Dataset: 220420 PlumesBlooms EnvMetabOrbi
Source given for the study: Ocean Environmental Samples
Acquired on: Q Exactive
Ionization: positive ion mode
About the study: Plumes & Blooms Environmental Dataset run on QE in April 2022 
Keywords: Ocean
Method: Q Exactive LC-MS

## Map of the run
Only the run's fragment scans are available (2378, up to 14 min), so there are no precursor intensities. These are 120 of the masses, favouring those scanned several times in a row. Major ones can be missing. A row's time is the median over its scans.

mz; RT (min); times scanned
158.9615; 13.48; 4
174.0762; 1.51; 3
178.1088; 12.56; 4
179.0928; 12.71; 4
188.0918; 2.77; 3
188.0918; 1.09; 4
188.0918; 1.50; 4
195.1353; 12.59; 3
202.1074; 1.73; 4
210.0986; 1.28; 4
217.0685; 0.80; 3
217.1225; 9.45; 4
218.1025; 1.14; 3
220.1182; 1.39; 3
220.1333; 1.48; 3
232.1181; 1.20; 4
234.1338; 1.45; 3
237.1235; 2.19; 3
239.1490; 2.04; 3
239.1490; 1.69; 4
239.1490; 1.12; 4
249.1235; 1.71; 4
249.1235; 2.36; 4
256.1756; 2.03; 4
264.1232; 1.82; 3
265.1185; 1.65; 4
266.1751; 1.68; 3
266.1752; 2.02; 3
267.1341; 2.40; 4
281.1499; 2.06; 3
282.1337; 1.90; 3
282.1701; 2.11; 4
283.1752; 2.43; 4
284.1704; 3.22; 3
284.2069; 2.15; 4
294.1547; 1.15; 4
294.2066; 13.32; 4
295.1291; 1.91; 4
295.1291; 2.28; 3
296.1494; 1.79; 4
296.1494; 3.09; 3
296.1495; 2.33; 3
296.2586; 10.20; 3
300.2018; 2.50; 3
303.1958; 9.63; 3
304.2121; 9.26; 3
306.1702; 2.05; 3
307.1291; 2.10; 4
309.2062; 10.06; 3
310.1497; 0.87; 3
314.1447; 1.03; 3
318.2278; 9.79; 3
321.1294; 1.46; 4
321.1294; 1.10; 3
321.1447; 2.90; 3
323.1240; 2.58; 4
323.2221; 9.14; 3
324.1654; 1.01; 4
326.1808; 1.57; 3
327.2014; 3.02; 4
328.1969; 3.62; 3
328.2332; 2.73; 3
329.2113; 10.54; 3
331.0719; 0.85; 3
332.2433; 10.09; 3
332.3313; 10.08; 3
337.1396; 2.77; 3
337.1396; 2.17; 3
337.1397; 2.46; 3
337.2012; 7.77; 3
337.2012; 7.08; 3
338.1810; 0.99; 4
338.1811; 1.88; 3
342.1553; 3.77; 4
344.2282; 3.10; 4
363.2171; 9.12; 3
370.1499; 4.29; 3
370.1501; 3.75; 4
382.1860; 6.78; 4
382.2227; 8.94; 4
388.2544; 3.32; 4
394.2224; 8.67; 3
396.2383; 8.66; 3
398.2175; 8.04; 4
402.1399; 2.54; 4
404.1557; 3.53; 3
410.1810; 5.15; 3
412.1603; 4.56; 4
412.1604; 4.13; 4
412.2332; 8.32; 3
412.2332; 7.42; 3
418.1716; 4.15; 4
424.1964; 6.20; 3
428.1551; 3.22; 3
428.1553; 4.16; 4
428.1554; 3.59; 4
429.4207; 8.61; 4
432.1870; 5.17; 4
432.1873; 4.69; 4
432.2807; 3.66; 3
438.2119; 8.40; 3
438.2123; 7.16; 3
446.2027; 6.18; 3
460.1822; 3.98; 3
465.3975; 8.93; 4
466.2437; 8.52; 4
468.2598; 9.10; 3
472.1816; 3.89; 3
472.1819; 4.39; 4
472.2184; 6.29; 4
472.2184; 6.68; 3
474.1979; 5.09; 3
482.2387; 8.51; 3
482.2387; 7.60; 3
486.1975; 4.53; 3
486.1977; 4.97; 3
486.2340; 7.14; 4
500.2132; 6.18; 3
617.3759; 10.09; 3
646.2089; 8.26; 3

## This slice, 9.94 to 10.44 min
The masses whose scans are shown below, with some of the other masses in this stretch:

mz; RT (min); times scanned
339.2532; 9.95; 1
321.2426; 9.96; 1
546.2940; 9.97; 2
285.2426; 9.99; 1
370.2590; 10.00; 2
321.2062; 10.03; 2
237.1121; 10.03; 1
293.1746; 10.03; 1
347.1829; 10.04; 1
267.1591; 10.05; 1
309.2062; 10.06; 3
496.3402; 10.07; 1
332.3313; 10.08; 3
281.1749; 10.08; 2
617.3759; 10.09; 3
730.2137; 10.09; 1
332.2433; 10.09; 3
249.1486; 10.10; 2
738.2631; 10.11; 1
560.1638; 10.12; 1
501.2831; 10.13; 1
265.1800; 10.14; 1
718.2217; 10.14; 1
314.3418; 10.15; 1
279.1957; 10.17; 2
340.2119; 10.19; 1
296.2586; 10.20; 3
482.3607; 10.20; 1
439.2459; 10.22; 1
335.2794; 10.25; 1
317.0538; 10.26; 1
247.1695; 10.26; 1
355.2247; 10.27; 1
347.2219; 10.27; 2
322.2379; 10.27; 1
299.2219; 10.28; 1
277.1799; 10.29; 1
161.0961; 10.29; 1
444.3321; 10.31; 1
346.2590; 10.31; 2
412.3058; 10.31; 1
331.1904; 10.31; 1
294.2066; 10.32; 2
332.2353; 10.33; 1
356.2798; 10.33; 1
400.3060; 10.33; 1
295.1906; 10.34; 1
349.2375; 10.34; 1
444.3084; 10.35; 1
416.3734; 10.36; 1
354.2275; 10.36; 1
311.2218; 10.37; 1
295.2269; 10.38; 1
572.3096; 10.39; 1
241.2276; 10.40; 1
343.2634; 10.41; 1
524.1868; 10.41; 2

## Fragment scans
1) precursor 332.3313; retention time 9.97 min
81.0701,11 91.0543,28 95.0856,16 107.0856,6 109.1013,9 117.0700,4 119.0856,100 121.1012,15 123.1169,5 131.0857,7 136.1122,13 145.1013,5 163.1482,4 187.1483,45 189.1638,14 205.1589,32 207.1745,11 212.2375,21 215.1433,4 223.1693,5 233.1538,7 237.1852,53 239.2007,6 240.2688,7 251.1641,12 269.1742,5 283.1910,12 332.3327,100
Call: Best ion formula, uncertain: C23H42N+.
Peaks:
81.0701 = C6H9+
91.0543 = C7H7+
95.0856 = C7H11+
107.0856 = C8H11+
109.1013 = C8H13+
117.0700 = C9H9+
119.0856 = C9H11+
121.1012 = C9H13+
123.1169 = C9H15+
131.0857 = C10H11+
136.1122 = C9H14N+
145.1013 = C11H13+
163.1482 = C12H19+
189.1638 = C14H21+
212.2375 = C14H30N+
240.2688 = C16H34N+ (C7H8 lost)
332.3327 = precursor

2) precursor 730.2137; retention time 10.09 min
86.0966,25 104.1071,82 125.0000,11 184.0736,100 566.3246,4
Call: By mass alone: 104.1071 C5H14NO+, 86.0966 C5H12N+. Commonly read as 104.1071 (choline), though other structures fit. No confident formula. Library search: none.

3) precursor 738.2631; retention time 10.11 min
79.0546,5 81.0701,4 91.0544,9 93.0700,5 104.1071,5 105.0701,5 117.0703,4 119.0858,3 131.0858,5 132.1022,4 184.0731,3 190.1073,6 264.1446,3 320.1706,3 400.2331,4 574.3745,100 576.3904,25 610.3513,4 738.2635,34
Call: By mass alone: 105.0701 C8H9+, 93.0700 C7H9+, 91.0544 C7H7+, 79.0546 C6H7+. No confident formula. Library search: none.

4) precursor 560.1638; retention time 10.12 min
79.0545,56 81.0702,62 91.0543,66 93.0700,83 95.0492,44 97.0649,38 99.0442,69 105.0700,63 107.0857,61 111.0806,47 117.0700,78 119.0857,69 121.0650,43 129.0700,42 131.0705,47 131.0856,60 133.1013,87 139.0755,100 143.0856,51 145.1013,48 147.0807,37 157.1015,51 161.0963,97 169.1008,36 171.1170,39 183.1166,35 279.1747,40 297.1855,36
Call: By mass alone: 171.1170 C13H15+, 157.1015 C12H13+, 145.1013 C11H13+, 143.0856 C11H11+, 139.0755 C8H11O2+, 133.1013 C10H13+, 131.0856 C10H11+, 131.0705 C6H11O3+, 129.0700 C10H9+, 121.0650 C8H9O+, 119.0857 C9H11+, 117.0700 C9H9+, 111.0806 C7H11O+, 107.0857 C8H11+, 105.0700 C8H9+, 99.0442 C5H7O2+, 97.0649 C6H9O+, 95.0492 C6H7O+, 93.0700 C7H9+, 91.0543 C7H7+, 81.0702 C6H9+, 79.0545 C6H7+. Commonly read as 91.0543 (benzyl or tropylium), though other structures fit. No confident formula. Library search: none.

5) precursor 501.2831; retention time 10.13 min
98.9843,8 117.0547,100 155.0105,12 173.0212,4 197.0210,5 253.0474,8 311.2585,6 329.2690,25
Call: A weak lead: LPG 16:0;O, C22H45O10P, [M+H]+.
Peaks:
98.9843 = H4O4P+
117.0547 = C5H9O3+
155.0105 = C3H8O5P+
173.0212 = C3H10O6P+
197.0210 = C5H10O6P+
253.0474 = C8H14O7P+
311.2585 = C19H35O3+
329.2690 = C19H37O4+

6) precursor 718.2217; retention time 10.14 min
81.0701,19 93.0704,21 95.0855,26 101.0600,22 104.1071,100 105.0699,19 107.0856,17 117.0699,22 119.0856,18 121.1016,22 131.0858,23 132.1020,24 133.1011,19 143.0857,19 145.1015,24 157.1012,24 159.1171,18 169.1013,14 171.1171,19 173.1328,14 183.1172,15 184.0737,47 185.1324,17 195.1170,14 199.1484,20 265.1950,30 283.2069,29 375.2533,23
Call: By mass alone: 173.1328 C13H17+, 171.1171 C13H15+, 169.1013 C13H13+, 159.1171 C12H15+, 157.1012 C12H13+, 145.1015 C11H13+, 143.0857 C11H11+, 133.1011 C10H13+, 132.1020 C6H14NO2+, 131.0858 C10H11+, 121.1016 C9H13+, 119.0856 C9H11+, 117.0699 C9H9+, 107.0856 C8H11+, 105.0699 C8H9+, 104.1071 C5H14NO+, 101.0600 C5H9O2+, 95.0855 C7H11+, 93.0704 C7H9+, 81.0701 C6H9+. Commonly read as 104.1071 (choline), though other structures fit. No confident formula. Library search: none.

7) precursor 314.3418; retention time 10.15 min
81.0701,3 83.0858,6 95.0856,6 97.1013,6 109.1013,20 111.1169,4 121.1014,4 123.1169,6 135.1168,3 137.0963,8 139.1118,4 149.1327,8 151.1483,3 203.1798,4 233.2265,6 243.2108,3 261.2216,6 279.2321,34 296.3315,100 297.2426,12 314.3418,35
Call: Likely the lipid SPB 20:0;O (C20H43NO, [M+H]+).
Peaks:
83.0858 = C6H11+
95.0856 = C7H11+
97.1013 = C7H13+
109.1013 = C8H13+
123.1169 = C9H15+
296.3315 = C20H42N+ (H2O lost)
314.3418 = precursor

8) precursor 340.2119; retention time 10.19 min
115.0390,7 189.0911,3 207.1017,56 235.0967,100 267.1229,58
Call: Best ion formula, uncertain: C18H30NO5+.
Peaks:
115.0390 = C5H7O3+
207.1017 = C12H15O3+
267.1229 = C14H19O5+ (C4H11N lost)

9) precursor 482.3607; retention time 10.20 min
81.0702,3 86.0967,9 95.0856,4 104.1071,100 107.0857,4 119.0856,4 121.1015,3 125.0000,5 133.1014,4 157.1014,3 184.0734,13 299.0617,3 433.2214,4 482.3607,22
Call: Likely the lipid LPC O-16:0 (C24H52NO6P, [M+H]+).
Peaks:
86.0967 = C5H12N+
95.0856 = C7H11+
104.1071 = C5H14NO+
125.0000 = C2H6O4P+
184.0734 = C5H15NO4P+
482.3607 = precursor

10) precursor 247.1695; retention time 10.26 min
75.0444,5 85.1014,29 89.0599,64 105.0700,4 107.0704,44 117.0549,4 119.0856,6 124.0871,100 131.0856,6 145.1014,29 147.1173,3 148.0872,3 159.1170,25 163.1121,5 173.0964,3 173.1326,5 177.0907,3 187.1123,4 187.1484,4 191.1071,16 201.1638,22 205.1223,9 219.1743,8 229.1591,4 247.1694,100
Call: The ion is C16H23O2+.
Peaks:
75.0444 = C3H7O2+
85.1014 = C6H13+
119.0856 = C9H11+
131.0856 = C10H11+
145.1014 = C11H13+
159.1170 = C12H15+ (C4H8O2 lost)
163.1121 = C11H15O+ (C5H8O lost)
173.1326 = C13H17+ (C3H6O2 lost)
191.1071 = C12H15O2+ (C4H8 lost)
201.1638 = C15H21+ (CH2O2 lost)
205.1223 = C13H17O2+ (C3H6 lost)
219.1743 = C15H23O+ (CO lost)
229.1591 = C16H21O+ (H2O lost)
247.1694 = precursor

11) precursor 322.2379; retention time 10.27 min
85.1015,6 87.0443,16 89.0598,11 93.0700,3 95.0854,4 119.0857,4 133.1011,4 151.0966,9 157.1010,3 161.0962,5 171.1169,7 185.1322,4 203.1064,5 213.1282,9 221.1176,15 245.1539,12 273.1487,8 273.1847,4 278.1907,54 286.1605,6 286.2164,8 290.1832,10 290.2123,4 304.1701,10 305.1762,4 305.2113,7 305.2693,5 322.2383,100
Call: Likely formula C19H28O3 ([M+NH4]+, ion C19H32NO3+).

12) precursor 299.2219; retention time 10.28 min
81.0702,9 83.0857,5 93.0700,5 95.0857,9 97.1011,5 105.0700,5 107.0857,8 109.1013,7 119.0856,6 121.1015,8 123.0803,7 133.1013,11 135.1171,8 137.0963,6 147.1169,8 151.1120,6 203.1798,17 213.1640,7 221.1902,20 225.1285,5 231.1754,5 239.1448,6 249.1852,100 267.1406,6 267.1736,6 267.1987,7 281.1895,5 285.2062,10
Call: A weak lead: FA 16:2;O2 methyl ester, C17H30O4, [M+H]+.
Peaks:
81.0702 = C6H9+
83.0857 = C6H11+
93.0700 = C7H9+
95.0857 = C7H11+
97.1011 = C7H13+
105.0700 = C8H9+
107.0857 = C8H11+
109.1013 = C8H13+
119.0856 = C9H11+
121.1015 = C9H13+
123.0803 = C8H11O+
133.1013 = C10H13+
135.1171 = C10H15+
137.0963 = C9H13O+
147.1169 = C11H15+
151.1120 = C10H15O+
203.1798 = C15H23+
213.1640 = C16H21+
221.1902 = C15H25O+ (C2H6O3 lost)
231.1754 = C16H23O+
249.1852 = C16H25O2+
285.2062 = C16H29O4+ (CH2 lost)

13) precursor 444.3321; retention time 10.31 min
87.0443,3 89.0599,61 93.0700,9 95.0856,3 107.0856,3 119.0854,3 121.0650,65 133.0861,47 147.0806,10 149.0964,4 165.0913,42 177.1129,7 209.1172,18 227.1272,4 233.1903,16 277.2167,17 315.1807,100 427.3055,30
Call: Likely CC(C)(C)CC(C)(C)c1ccc(OCCOCCOCCOCCOCCO)cc1 (C24H42O6, [M+NH4]+). Class: Benzene and substituted derivatives.
Possible structures for C24H42O6 [M+NH4]+ (probability):
CC(C)(C)CC(C)(C)c1ccc(OCCOCCOCCOCCOCCO)cc1 (0.76)
other (0.24)
Peaks:
93.0700 = C7H9+
121.0650 = C8H9O+
147.0806 = C10H11O+
165.0913 = C10H13O2+
209.1172 = C12H17O3+
233.1903 = C16H25O+ from *CCOc1ccc(C(C)(C)CC(C)(C)C)cc1
315.1807 = C16H27O6+ from *c1ccc(OCCOCCOCCOCCOCCO)cc1
427.3055 = C24H43O6+ (NH3 lost)

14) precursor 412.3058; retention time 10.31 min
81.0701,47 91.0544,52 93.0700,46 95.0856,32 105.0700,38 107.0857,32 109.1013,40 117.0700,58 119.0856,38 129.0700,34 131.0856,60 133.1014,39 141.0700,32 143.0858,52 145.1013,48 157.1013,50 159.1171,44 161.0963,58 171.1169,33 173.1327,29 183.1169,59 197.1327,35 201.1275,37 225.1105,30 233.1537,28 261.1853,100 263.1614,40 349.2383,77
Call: Best ion formula, uncertain: C23H42NO5+.
Peaks:
81.0701 = C6H9+
91.0544 = C7H7+
93.0700 = C7H9+
95.0856 = C7H11+
105.0700 = C8H9+
107.0857 = C8H11+
109.1013 = C8H13+
117.0700 = C9H9+
119.0856 = C9H11+
129.0700 = C10H9+
131.0856 = C10H11+
133.1014 = C10H13+
141.0700 = C11H9+
143.0858 = C11H11+
145.1013 = C11H13+
157.1013 = C12H13+
159.1171 = C12H15+
161.0963 = C11H13O+
171.1169 = C13H15+
173.1327 = C13H17+
183.1169 = C14H15+
197.1327 = C15H17+
201.1275 = C14H17O+
349.2383 = C21H33O4+

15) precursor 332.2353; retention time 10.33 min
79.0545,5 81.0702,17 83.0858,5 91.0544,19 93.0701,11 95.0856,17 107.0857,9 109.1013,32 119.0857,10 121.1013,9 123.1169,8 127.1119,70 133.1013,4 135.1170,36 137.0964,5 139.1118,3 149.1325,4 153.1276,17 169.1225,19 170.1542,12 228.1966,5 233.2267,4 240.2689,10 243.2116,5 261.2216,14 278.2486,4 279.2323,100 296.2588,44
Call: Losses from the precursor: HCl to 296.2588. By mass alone: 170.1542 C10H20NO+, 169.1225 C10H17O2+, 153.1276 C10H17O+, 135.1170 C10H15+, 127.1119 C8H15O+, 123.1169 C9H15+, 121.1013 C9H13+, 119.0857 C9H11+, 109.1013 C8H13+, 107.0857 C8H11+, 95.0856 C7H11+, 93.0701 C7H9+, 91.0544 C7H7+, 81.0702 C6H9+, 79.0545 C6H7+. Commonly read as 91.0544 (benzyl or tropylium), though other structures fit. No confident formula. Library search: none.

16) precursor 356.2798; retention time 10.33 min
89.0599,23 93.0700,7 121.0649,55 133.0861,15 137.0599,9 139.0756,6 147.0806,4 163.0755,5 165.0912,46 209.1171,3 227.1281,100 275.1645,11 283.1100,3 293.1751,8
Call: [M+NH4]+ of C20H34O4; best candidate, uncertain: CC(C)(C)CC(C)(C)c1ccc(OCCOCCOCCO)cc1.
Possible structures for C20H34O4 [M+NH4]+ (probability):
CC(C)(C)CC(C)(C)c1ccc(OCCOCCOCCO)cc1 (0.62)
CCCCCC(C)(C)c1ccc(OCCOCCOCCO)cc1 (0.06)
other (0.32)
Peaks:
93.0700 = C7H9+
121.0649 = C8H9O+
137.0599 = C8H9O2+
139.0756 = C8H11O2+
163.0755 = C10H11O2+
165.0912 = C10H13O2+
227.1281 = C12H19O4+

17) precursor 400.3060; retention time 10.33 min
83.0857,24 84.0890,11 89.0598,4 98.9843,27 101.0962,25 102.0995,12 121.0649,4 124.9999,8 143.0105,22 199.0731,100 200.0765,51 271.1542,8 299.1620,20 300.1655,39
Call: Likely formula C22H38O5 ([M+NH4]+, ion C22H42NO5+). Much of the strong signal is not assigned to this ion.

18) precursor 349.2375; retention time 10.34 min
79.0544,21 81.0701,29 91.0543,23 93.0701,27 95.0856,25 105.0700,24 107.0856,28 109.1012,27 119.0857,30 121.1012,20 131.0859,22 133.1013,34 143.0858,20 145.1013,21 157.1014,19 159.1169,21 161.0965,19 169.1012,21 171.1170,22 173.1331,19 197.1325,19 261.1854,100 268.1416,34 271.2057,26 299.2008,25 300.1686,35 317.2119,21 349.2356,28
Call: Likely formula C21H32O4 ([M+H]+, ion C21H33O4+).
Peaks:
79.0544 = C6H7+
81.0701 = C6H9+
91.0543 = C7H7+
93.0701 = C7H9+
95.0856 = C7H11+
105.0700 = C8H9+
107.0856 = C8H11+
109.1012 = C8H13+
119.0857 = C9H11+
121.1012 = C9H13+
131.0859 = C10H11+
133.1013 = C10H13+
143.0858 = C11H11+
145.1013 = C11H13+
157.1014 = C12H13+
159.1169 = C12H15+
161.0965 = C11H13O+
169.1012 = C13H13+
171.1170 = C13H15+
173.1331 = C13H17+
261.1854 = C17H25O2+ (C4H8O2 lost)
271.2057 = C19H27O+ (C2H6O3 lost)
299.2008 = C20H27O2+
317.2119 = C20H29O3+ (CH4O lost)
349.2356 = precursor

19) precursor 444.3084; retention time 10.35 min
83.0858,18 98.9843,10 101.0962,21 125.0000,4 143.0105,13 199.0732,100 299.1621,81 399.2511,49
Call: Likely formula C20H43O7P ([M+NH4]+, ion C20H47NO7P+).
Possible structures for C20H43O7P [M+NH4]+ (probability):
CCCCCCOCCOP(=O)(OCCOCCCC)OCCOCCCC (in silico) (0.10)
other (0.90)
Peaks:
83.0858 = C6H11+
98.9843 = H4O4P+
101.0962 = C6H13O+
125.0000 = C2H6O4P+
143.0105 = C2H8O5P+
199.0732 = C6H16O5P+
299.1621 = C12H28O6P+
399.2511 = C18H40O7P+ (C2H7N lost)

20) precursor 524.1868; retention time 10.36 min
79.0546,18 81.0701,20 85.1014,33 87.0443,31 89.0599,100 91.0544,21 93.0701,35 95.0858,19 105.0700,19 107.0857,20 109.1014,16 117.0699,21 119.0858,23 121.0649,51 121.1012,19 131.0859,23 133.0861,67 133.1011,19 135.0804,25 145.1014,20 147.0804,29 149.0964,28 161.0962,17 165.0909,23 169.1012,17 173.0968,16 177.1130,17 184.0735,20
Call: By mass alone: 169.1012 C13H13+, 149.0964 C10H13O+, 145.1014 C11H13+, 135.0804 C9H11O+, 133.1011 C10H13+, 133.0861 C6H13O3+, 131.0859 C10H11+, 121.1012 C9H13+, 121.0649 C8H9O+, 119.0858 C9H11+, 117.0699 C9H9+, 109.1014 C8H13+, 107.0857 C8H11+, 105.0700 C8H9+, 95.0858 C7H11+, 93.0701 C7H9+, 91.0544 C7H7+, 89.0599 C4H9O2+, 87.0443 C4H7O2+, 85.1014 C6H13+, 81.0701 C6H9+, 79.0546 C6H7+. Commonly read as 133.0861 (polyethylene glycol unit), 91.0544 (benzyl or tropylium), 89.0599 (polyethylene glycol unit), though other structures fit. No confident formula. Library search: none.

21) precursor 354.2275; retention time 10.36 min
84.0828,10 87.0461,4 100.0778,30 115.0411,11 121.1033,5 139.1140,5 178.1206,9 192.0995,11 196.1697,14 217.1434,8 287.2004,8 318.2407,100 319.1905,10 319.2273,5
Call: Best ion formula, uncertain: C19H32NO5+. This scan alone may not settle the call. Much of the strong signal is not assigned to this ion.

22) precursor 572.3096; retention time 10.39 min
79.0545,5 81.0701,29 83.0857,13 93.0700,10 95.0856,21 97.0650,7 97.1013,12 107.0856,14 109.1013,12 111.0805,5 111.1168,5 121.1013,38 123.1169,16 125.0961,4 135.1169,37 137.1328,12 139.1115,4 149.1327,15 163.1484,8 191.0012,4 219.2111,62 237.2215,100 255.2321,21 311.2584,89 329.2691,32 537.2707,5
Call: Likely the lipid SQMG 16:1 (C25H46O11S, [M+NH4]+).
Peaks:
79.0545 = C6H7+
81.0701 = C6H9+
83.0857 = C6H11+
93.0700 = C7H9+
95.0856 = C7H11+
97.0650 = C6H9O+
97.1013 = C7H13+
107.0856 = C8H11+
109.1013 = C8H13+
111.0805 = C7H11O+
111.1168 = C8H15+
121.1013 = C9H13+
123.1169 = C9H15+
135.1169 = C10H15+
137.1328 = C10H17+
149.1327 = C11H17+
163.1484 = C12H19+
191.0012 = C6H7O5S+
219.2111 = C16H27+
237.2215 = C16H29O+
255.2321 = C16H31O2+
311.2584 = C19H35O3+
329.2691 = C19H37O4+

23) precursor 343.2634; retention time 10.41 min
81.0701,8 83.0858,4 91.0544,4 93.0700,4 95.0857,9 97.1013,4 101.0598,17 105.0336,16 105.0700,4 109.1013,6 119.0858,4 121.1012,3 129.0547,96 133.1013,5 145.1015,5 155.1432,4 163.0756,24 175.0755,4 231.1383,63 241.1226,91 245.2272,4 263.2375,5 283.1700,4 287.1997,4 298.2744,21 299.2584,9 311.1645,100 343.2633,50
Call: By mass alone: 133.1013 C10H13+, 129.0547 C6H9O3+, 109.1013 C8H13+, 101.0598 C5H9O2+, 95.0857 C7H11+, 81.0701 C6H9+. No confident formula. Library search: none.

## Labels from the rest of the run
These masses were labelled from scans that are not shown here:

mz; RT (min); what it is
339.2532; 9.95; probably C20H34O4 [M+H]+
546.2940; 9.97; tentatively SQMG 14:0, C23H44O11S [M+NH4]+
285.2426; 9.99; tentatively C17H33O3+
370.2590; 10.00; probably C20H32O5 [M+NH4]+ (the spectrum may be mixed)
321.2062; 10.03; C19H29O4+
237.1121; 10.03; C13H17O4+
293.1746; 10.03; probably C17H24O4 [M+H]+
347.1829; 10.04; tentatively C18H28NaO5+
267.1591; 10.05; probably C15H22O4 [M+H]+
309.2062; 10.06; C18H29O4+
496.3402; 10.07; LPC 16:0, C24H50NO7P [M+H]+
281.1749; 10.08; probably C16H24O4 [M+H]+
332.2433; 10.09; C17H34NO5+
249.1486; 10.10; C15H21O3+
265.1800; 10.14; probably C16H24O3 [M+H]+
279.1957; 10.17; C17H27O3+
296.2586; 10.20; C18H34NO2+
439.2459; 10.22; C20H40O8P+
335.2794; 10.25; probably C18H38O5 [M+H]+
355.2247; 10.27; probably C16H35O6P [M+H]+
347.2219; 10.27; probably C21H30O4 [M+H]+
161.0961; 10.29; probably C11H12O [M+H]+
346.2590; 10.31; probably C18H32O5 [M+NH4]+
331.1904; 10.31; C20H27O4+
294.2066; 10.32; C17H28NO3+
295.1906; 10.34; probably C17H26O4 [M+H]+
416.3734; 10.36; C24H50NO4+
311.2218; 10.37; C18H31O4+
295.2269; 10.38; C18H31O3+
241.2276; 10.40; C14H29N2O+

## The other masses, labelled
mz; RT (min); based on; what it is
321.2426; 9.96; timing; probably [M+H-H2O]+ of the molecule that gives 339.2532 (C20H34O4)
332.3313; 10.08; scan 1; tentatively C23H42N+
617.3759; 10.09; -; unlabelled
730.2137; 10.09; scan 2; unlabelled
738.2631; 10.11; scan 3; unlabelled
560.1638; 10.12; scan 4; unlabelled
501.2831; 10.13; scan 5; tentatively LPG 16:0;O, C22H45O10P [M+H]+
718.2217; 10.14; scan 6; unlabelled
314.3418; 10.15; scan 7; likely SPB 20:0;O, C20H43NO [M+H]+
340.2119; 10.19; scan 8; tentatively C18H30NO5+
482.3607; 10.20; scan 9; likely LPC O-16:0, C24H52NO6P [M+H]+
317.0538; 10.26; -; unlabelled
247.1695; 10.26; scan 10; C16H23O2+
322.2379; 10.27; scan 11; probably C19H28O3 [M+NH4]+
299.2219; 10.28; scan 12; tentatively FA 16:2;O2 methyl ester, C17H30O4 [M+H]+
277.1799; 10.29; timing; probably [M+H-H2O]+ of the molecule that gives 295.1906 (C17H26O4)
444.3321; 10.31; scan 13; likely CC(C)(C)CC(C)(C)c1ccc(OCCOCCOCCOCCOCCO)cc1, C24H42O6 [M+NH4]+, usually a lab contaminant
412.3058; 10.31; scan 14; tentatively C23H42NO5+
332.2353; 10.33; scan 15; unlabelled
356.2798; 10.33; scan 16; tentatively CC(C)(C)CC(C)(C)c1ccc(OCCOCCOCCO)cc1, C20H34O4 [M+NH4]+, usually a lab contaminant
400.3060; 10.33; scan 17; probably C22H38O5 [M+NH4]+ (the spectrum may be mixed)
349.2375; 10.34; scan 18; probably C21H32O4 [M+H]+
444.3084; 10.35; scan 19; probably C20H43O7P [M+NH4]+
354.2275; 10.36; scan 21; tentatively C19H32NO5+ (the spectrum may be mixed)
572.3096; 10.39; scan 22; likely SQMG 16:1, C25H46O11S [M+NH4]+
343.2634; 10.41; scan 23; unlabelled
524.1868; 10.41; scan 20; unlabelled

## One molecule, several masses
- At 9.95 min, 2 masses probably come from one molecule, C20H34O4: 339.2532 [M+H]+ and 321.2426 [M+H-H2O]+.
- At 10.34 min, 2 masses probably come from one molecule, C17H26O4: 295.1906 [M+H]+ and 277.1799 [M+H-H2O]+.